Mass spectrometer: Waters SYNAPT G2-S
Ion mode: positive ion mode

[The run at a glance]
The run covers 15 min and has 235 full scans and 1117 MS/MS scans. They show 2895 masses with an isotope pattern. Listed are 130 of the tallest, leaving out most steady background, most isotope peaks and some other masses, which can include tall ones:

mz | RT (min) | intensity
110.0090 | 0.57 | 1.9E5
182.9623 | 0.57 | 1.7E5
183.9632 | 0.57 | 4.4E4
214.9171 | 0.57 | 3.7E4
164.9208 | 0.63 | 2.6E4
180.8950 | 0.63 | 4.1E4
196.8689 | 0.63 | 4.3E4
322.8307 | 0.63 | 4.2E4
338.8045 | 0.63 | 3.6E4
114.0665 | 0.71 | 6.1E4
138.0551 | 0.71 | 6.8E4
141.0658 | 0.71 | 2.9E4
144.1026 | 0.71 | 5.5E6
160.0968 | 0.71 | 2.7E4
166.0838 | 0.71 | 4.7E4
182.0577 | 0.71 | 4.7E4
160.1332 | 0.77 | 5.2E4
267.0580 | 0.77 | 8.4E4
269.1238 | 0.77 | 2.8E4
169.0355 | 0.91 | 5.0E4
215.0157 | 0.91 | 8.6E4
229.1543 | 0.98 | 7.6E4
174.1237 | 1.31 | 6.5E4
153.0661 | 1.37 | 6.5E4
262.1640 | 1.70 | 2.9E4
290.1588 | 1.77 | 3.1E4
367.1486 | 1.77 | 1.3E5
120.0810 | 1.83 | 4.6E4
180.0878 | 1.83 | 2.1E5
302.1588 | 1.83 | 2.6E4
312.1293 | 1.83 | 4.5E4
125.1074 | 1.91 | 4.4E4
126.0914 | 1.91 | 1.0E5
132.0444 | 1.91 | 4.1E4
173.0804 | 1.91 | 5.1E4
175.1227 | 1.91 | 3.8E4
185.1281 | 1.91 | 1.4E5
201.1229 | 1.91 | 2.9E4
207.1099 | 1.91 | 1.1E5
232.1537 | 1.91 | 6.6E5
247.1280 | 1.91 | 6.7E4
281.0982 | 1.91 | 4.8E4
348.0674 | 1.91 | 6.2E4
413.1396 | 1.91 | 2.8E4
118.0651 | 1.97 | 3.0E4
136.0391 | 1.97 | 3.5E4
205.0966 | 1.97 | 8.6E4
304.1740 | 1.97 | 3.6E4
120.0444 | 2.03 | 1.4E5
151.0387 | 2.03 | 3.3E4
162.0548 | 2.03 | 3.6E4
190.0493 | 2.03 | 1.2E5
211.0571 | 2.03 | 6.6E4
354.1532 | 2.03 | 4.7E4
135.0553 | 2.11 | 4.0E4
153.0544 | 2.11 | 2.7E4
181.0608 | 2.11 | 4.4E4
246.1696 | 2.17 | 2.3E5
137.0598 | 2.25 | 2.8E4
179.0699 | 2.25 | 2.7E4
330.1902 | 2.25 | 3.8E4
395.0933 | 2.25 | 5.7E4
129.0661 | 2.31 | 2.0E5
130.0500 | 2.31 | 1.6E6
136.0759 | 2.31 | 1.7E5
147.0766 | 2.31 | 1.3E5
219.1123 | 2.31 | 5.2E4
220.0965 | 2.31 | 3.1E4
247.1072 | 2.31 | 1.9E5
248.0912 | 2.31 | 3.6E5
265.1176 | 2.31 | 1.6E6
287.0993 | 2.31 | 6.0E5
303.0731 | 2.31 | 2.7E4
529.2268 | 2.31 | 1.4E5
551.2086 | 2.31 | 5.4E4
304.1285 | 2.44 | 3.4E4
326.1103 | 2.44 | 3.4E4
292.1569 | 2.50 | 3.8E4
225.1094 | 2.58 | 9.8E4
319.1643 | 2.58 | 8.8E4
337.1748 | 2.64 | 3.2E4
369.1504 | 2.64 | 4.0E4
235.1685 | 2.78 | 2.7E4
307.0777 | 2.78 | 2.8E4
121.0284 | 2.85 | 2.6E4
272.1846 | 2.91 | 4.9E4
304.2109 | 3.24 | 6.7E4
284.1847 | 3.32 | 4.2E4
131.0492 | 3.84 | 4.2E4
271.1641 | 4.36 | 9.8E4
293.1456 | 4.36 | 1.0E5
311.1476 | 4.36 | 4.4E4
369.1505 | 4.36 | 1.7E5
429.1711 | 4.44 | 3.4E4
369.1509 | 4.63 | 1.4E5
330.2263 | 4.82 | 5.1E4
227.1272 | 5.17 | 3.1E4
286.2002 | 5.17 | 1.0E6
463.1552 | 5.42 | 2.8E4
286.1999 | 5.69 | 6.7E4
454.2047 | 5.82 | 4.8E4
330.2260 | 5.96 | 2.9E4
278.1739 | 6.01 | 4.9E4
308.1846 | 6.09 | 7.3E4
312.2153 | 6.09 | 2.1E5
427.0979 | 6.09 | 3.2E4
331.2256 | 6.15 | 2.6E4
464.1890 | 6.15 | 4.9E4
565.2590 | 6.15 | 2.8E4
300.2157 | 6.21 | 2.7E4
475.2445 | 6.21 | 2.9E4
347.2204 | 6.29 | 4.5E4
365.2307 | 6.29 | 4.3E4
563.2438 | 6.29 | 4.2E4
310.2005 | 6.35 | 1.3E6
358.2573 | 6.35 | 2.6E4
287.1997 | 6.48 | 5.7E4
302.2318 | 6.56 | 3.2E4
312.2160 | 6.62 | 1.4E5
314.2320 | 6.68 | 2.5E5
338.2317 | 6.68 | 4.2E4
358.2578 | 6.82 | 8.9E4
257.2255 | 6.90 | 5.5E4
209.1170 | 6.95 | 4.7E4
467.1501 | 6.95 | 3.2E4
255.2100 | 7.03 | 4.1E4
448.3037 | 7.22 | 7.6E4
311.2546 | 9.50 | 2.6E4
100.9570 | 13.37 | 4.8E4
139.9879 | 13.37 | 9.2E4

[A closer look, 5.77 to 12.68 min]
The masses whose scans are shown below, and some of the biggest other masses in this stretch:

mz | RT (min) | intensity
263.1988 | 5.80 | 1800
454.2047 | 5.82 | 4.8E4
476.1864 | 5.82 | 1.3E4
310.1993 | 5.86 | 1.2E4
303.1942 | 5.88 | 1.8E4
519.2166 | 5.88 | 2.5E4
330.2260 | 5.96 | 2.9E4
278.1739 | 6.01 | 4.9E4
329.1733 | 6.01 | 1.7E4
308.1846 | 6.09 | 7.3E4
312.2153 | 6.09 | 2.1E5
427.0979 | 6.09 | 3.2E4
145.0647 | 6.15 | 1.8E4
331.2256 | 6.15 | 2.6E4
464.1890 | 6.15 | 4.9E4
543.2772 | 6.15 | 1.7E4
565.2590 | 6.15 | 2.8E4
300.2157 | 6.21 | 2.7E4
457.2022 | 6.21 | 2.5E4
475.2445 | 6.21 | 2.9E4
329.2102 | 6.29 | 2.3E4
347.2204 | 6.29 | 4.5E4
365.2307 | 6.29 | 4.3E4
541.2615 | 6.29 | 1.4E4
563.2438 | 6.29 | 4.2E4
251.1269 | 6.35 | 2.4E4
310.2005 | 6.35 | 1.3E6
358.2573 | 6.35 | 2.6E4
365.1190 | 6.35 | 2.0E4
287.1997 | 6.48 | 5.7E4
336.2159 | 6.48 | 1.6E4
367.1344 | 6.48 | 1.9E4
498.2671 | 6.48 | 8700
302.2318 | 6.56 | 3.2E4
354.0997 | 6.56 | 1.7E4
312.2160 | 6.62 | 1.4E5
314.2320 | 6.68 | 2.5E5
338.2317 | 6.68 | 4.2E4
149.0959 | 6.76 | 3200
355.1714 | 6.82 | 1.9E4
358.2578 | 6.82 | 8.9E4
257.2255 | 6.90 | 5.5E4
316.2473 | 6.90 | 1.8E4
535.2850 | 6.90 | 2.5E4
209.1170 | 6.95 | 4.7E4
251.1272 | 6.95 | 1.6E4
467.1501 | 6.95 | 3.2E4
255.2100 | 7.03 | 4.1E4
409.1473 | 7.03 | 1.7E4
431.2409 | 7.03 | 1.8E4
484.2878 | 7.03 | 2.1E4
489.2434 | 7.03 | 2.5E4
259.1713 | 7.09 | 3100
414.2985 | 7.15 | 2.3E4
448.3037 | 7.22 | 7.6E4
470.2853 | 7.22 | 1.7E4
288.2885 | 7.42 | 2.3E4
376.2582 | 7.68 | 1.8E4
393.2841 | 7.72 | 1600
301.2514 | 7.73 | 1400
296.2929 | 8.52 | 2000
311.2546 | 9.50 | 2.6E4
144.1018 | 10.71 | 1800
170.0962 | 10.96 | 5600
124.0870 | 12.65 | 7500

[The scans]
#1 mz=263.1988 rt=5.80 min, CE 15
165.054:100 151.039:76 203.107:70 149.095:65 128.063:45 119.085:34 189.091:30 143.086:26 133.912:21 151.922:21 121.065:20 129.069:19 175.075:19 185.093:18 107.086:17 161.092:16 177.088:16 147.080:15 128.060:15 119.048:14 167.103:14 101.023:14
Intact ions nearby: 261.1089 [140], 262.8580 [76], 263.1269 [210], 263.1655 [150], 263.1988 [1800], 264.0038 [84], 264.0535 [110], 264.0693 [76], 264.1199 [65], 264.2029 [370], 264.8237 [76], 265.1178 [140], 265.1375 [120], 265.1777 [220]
Unknown.

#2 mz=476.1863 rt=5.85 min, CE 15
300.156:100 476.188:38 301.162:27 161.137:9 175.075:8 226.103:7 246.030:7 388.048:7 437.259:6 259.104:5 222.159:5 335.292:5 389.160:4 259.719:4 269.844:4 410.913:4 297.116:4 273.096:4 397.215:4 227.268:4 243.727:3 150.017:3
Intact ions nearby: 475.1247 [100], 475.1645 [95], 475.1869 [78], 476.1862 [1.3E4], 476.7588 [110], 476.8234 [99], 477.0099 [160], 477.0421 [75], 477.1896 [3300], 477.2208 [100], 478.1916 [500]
C22H31NNaO9+; most likely C22H31NO9 as [M+Na]+. No structure assigned. This ion alone may not settle the call.

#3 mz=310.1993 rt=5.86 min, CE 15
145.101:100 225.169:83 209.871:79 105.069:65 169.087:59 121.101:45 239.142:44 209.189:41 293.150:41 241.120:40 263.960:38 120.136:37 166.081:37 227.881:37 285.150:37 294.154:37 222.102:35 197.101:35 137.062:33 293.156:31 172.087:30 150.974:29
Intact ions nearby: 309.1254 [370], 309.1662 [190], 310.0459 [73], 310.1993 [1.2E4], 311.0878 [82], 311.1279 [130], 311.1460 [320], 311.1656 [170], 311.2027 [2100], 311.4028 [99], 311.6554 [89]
Tentative composition C17H28NO4+. A better scan would help confirm this. Much of the strong signal is not assigned to this ion.

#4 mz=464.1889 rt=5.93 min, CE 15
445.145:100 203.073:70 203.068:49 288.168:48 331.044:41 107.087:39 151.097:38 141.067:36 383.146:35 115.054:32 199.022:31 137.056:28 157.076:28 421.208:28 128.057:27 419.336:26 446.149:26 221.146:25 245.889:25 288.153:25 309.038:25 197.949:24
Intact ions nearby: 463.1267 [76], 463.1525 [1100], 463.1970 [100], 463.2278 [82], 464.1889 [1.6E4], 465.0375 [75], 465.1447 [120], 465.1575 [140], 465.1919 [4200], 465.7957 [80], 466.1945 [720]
The ion is C23H30NO9+. A better scan would help confirm this. Much of the strong signal is not assigned to this ion.

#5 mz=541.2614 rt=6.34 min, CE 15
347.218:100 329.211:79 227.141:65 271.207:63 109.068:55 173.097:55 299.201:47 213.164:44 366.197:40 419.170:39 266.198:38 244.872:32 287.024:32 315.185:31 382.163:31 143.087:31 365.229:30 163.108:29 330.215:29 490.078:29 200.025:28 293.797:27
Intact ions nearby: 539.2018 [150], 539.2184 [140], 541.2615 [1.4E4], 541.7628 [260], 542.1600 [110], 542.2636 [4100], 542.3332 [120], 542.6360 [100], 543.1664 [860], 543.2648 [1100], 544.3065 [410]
Tentative composition C27H41O11+. This ion alone may not settle the call.

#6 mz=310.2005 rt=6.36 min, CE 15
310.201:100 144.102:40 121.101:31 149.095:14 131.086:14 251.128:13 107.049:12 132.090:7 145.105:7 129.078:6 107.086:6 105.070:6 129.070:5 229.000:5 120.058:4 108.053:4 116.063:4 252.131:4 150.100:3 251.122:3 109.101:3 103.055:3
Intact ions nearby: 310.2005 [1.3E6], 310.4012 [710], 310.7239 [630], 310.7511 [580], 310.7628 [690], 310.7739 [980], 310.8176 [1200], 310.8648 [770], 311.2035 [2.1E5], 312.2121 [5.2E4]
A weak lead: CAR 10:3, C17H27NO4, [M+H]+.

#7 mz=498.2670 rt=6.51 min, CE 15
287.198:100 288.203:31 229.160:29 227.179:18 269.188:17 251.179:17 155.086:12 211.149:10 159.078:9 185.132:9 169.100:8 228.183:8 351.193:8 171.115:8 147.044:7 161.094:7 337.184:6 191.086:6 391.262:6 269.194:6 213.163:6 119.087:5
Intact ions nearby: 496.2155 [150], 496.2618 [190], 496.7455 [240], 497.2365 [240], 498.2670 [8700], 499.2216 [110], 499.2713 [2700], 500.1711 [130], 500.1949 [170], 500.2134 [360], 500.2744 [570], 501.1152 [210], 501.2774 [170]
Tentative composition C25H40NO9+. The call may need more than this one scan.
Candidates for C25H36O9 [M+NH4]+, with the chance of each: 0.17 11-Oxo-androsterone glucuronide, CC12CC(=O)C3C(CCC4CC(OC5OC(C(=O)O)C(O)C(O)C5O)CCC43C)C1CCC2=O | 0.83 none of these

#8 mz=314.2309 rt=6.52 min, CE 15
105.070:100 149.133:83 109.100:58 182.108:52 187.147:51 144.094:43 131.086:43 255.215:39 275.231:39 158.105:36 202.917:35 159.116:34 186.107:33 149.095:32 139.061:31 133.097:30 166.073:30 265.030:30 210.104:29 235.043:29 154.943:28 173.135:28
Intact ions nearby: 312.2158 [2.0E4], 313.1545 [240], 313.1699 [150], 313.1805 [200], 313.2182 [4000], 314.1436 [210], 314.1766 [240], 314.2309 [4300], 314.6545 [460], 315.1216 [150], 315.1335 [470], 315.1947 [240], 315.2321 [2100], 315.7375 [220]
By mass alone: 149.133 C11H17+, 105.070 C8H9+.

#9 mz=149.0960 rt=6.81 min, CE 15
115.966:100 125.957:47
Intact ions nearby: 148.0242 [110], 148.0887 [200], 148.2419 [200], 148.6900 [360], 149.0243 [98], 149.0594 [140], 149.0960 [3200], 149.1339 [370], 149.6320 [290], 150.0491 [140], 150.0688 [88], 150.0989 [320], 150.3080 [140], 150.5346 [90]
The ion is C10H13O+. May be an in-source fragment. Much of the strong signal is not assigned to this ion.

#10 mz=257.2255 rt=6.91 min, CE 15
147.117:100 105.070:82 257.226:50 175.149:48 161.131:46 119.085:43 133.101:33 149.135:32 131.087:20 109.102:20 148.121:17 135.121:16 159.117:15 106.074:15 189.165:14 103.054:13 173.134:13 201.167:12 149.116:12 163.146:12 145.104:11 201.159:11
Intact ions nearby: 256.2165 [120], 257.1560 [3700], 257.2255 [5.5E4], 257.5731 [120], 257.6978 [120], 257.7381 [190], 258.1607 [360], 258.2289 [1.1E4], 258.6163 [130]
The ion is C19H29+.

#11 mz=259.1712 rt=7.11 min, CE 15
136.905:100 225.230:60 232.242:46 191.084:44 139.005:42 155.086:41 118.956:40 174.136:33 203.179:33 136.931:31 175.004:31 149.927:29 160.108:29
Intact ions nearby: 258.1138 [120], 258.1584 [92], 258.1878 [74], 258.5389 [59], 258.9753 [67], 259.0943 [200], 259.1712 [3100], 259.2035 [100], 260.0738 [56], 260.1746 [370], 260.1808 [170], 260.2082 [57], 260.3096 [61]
Tentative composition C17H23O2+. A better scan would help confirm this. Much of the strong signal is not assigned to this ion.

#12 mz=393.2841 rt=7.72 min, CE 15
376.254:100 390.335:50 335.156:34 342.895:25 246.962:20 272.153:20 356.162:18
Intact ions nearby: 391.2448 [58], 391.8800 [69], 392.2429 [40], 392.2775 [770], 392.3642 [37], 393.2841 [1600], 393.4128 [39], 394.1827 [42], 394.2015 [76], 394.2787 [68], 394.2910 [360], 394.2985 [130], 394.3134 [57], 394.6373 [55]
Tentative composition C21H37N4O3+. This ion alone may not settle the call. Much of the strong signal is not assigned to this ion.

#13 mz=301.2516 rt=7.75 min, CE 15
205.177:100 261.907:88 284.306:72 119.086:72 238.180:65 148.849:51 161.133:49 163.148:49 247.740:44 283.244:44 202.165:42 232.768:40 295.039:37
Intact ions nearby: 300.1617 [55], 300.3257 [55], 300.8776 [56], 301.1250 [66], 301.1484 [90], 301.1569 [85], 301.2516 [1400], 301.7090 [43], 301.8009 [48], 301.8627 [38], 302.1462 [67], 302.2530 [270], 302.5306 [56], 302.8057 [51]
Tentative composition C21H33O+. The call may need more than this one scan. Much of the strong signal is not assigned to this ion.

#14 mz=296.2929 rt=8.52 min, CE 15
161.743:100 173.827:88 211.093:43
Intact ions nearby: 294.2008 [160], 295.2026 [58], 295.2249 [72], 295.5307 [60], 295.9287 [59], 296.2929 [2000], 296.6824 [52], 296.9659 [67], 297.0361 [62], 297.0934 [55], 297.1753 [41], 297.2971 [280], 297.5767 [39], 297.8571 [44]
The ion is C19H38NO+. May be an in-source fragment. Much of the strong signal is not assigned to this ion.

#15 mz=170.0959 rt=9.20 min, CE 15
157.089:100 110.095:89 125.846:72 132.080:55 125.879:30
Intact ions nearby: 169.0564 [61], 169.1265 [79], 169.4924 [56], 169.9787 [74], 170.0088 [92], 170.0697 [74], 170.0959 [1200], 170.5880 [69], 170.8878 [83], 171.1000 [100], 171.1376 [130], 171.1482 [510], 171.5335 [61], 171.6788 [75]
Tentative composition C12H12N+. A better scan would help confirm this. The spectrum may be mixed.

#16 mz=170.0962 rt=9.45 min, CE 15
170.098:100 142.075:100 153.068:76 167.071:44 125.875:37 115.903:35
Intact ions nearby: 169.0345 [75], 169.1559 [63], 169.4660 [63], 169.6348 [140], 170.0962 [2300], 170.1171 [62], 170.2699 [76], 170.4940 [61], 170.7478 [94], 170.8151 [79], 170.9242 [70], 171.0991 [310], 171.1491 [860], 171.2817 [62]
The ion is C12H12N+. A better scan would help confirm this.

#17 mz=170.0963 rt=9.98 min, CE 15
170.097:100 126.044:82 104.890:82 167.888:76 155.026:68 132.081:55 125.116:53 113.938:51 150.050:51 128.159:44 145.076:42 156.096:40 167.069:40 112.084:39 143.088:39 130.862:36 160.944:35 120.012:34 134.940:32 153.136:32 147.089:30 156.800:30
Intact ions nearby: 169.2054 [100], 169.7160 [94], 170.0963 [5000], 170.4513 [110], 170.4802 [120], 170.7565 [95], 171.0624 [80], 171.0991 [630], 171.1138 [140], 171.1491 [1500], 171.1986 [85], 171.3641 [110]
The ion is C12H12N+. A better scan would help confirm this. Much of the strong signal is not assigned to this ion.

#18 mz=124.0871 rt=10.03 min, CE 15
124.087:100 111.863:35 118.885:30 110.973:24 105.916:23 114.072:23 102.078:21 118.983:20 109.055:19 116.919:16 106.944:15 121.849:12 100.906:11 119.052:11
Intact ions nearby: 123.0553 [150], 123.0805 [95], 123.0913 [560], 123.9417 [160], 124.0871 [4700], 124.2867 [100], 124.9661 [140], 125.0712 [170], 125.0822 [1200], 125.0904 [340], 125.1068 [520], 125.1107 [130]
Tentative composition C6H10N3+. A better scan would help confirm this. Much of the strong signal is not assigned to this ion.

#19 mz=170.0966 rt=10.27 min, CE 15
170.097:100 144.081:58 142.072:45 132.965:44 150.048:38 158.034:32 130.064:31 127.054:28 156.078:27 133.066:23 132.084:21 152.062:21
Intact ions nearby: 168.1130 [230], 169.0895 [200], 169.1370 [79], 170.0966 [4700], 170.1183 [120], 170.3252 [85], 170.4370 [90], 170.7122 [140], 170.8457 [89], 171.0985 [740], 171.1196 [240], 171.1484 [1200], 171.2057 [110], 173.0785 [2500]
Tentative composition C12H12N+.

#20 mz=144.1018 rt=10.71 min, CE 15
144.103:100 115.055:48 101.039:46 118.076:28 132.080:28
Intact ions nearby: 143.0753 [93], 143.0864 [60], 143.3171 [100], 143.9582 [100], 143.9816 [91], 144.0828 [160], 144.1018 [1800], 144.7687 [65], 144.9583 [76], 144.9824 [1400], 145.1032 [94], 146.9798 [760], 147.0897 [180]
Tentative composition C7H14NO2+.

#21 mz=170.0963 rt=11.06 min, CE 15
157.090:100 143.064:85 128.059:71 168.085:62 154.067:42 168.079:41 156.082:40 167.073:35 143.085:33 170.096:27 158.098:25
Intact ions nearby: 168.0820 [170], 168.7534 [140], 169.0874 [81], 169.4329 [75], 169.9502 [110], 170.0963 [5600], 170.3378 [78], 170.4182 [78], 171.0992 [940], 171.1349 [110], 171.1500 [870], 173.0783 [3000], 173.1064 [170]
The ion is C12H12N+.

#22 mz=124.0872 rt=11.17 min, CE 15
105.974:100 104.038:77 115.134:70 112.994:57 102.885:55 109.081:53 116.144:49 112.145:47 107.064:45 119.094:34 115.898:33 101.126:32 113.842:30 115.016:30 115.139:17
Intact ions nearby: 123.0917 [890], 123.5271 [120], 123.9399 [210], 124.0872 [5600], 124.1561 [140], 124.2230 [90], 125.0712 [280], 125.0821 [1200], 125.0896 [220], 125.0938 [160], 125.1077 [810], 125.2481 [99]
The ion is C6H10N3+. A better scan would help confirm this. Much of the strong signal is not assigned to this ion.

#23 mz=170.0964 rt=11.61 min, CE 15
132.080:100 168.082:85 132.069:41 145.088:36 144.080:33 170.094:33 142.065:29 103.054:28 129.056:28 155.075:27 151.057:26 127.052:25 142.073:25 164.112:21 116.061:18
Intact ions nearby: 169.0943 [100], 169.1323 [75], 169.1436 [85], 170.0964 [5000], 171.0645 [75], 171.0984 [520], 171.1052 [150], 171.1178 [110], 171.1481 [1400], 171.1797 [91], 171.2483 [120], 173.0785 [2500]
Tentative composition C12H12N+.

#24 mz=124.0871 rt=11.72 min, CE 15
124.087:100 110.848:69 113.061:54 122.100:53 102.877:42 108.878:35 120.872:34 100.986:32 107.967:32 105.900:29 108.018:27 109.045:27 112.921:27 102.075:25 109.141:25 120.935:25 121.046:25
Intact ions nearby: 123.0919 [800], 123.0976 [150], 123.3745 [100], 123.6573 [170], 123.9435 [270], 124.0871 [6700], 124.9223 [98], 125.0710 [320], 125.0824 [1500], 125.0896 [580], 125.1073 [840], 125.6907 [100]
The ion is C6H10N3+. A better scan would help confirm this. Much of the strong signal is not assigned to this ion.

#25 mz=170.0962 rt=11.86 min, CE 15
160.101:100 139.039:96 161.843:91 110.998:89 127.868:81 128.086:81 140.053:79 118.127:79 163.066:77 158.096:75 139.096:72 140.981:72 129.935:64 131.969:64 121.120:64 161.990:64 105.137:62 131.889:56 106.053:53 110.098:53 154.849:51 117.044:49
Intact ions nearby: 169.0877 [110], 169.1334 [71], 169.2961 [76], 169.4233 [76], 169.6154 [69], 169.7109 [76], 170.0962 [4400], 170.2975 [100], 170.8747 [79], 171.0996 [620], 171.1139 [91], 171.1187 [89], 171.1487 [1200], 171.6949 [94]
The ion is C12H12N+. A better scan would help confirm this. Much of the strong signal is not assigned to this ion.

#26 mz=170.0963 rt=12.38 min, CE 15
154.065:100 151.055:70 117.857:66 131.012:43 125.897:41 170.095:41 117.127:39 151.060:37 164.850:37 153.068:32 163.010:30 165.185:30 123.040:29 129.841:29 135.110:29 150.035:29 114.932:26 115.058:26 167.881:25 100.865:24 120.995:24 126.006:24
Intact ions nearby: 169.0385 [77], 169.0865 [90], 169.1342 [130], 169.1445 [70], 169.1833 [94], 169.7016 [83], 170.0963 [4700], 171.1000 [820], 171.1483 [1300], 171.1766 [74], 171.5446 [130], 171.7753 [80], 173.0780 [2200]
Tentative composition C12H12N+. Much of the strong signal is not assigned to this ion.

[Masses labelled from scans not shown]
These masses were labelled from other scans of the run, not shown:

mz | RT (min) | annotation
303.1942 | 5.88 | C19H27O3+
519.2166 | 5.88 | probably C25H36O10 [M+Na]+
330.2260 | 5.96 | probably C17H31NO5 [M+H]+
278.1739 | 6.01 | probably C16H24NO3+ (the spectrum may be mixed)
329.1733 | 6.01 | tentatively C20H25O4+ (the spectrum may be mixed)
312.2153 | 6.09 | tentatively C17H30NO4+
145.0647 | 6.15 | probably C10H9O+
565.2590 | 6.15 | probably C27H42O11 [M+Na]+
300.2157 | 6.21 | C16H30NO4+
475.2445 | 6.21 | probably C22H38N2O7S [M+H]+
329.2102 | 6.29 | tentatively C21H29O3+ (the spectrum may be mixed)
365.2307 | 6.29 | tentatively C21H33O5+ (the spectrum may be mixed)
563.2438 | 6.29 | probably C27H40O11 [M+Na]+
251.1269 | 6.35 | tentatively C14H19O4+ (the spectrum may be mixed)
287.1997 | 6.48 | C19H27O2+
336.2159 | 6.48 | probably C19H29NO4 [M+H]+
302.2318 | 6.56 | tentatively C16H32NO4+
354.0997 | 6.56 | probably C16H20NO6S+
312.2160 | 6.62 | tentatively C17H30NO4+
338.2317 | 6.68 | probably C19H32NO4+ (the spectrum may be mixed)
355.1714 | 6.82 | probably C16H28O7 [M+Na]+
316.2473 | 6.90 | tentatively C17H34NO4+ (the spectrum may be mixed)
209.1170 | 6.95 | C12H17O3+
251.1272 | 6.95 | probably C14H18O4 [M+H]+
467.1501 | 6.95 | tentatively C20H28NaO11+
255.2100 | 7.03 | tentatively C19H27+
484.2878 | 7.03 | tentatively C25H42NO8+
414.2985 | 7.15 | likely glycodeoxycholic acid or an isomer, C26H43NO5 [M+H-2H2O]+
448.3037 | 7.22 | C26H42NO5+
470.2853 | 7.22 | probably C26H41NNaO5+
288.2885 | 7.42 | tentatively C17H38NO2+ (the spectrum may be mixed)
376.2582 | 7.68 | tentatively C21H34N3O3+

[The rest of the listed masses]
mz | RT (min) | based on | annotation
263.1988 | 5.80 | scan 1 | unassigned
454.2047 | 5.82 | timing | probably [M+H]+ of the molecule that gives 476.1864 (C22H31NO9)
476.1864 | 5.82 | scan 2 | probably C22H31NO9 [M+Na]+
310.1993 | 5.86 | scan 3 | tentatively C17H28NO4+ (the spectrum may be mixed)
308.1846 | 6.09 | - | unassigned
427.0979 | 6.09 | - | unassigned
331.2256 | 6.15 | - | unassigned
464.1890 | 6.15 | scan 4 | probably C23H30NO9+ (the spectrum may be mixed)
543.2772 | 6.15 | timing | probably [M+H]+ of the molecule that gives 565.2590 (C27H42O11)
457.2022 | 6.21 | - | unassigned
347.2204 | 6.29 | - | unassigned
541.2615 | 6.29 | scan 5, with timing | probably [M+H]+ of the molecule that gives 563.2438 (C27H40O11)
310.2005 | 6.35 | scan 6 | tentatively CAR 10:3, C17H27NO4 [M+H]+
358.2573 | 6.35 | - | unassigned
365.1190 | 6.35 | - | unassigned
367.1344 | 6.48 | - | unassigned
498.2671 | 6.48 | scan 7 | tentatively C25H40NO9+
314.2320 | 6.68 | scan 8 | unassigned
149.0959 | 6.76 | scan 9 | probably C10H13O+ (the spectrum may be mixed)
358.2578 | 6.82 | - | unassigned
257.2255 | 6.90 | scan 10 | C19H29+
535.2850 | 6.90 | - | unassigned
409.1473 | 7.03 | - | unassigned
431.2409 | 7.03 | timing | probably [M+H-2H2O]+ of the molecule that gives 484.2878 (tentatively C25H38O8)
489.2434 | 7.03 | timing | probably [M+Na]+ of the molecule that gives 484.2878 (tentatively C25H38O8)
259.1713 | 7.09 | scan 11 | tentatively C17H23O2+ (the spectrum may be mixed)
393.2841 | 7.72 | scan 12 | tentatively C21H37N4O3+ (the spectrum may be mixed)
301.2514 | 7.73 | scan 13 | tentatively C21H33O+ (the spectrum may be mixed)
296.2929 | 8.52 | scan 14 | probably C19H38NO+ (the spectrum may be mixed)
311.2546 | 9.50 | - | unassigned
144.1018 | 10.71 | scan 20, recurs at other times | tentatively C7H14NO2+ (perhaps background, or a peak's tail)
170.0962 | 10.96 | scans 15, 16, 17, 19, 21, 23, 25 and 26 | tentatively C12H12N+ (the spectrum may be mixed)
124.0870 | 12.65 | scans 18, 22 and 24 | tentatively C6H10N3+ (the spectrum may be mixed)

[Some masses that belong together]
- At 5.82 min, 2 masses probably come from one molecule, C22H31NO9: 476.1864 [M+Na]+ and 454.2047 [M+H]+.
- At 6.15 min, 2 masses probably come from one molecule, C27H42O11: 565.2590 [M+Na]+ and 543.2772 [M+H]+.
- At 6.29 min, 2 masses probably come from one molecule, C27H40O11: 563.2438 [M+Na]+ and 541.2615 [M+H]+.
- At 7.03 min, 3 masses probably come from one molecule, C25H38O8: 484.2878 [M+NH4]+, 489.2434 [M+Na]+ and 431.2409 [M+H-2H2O]+.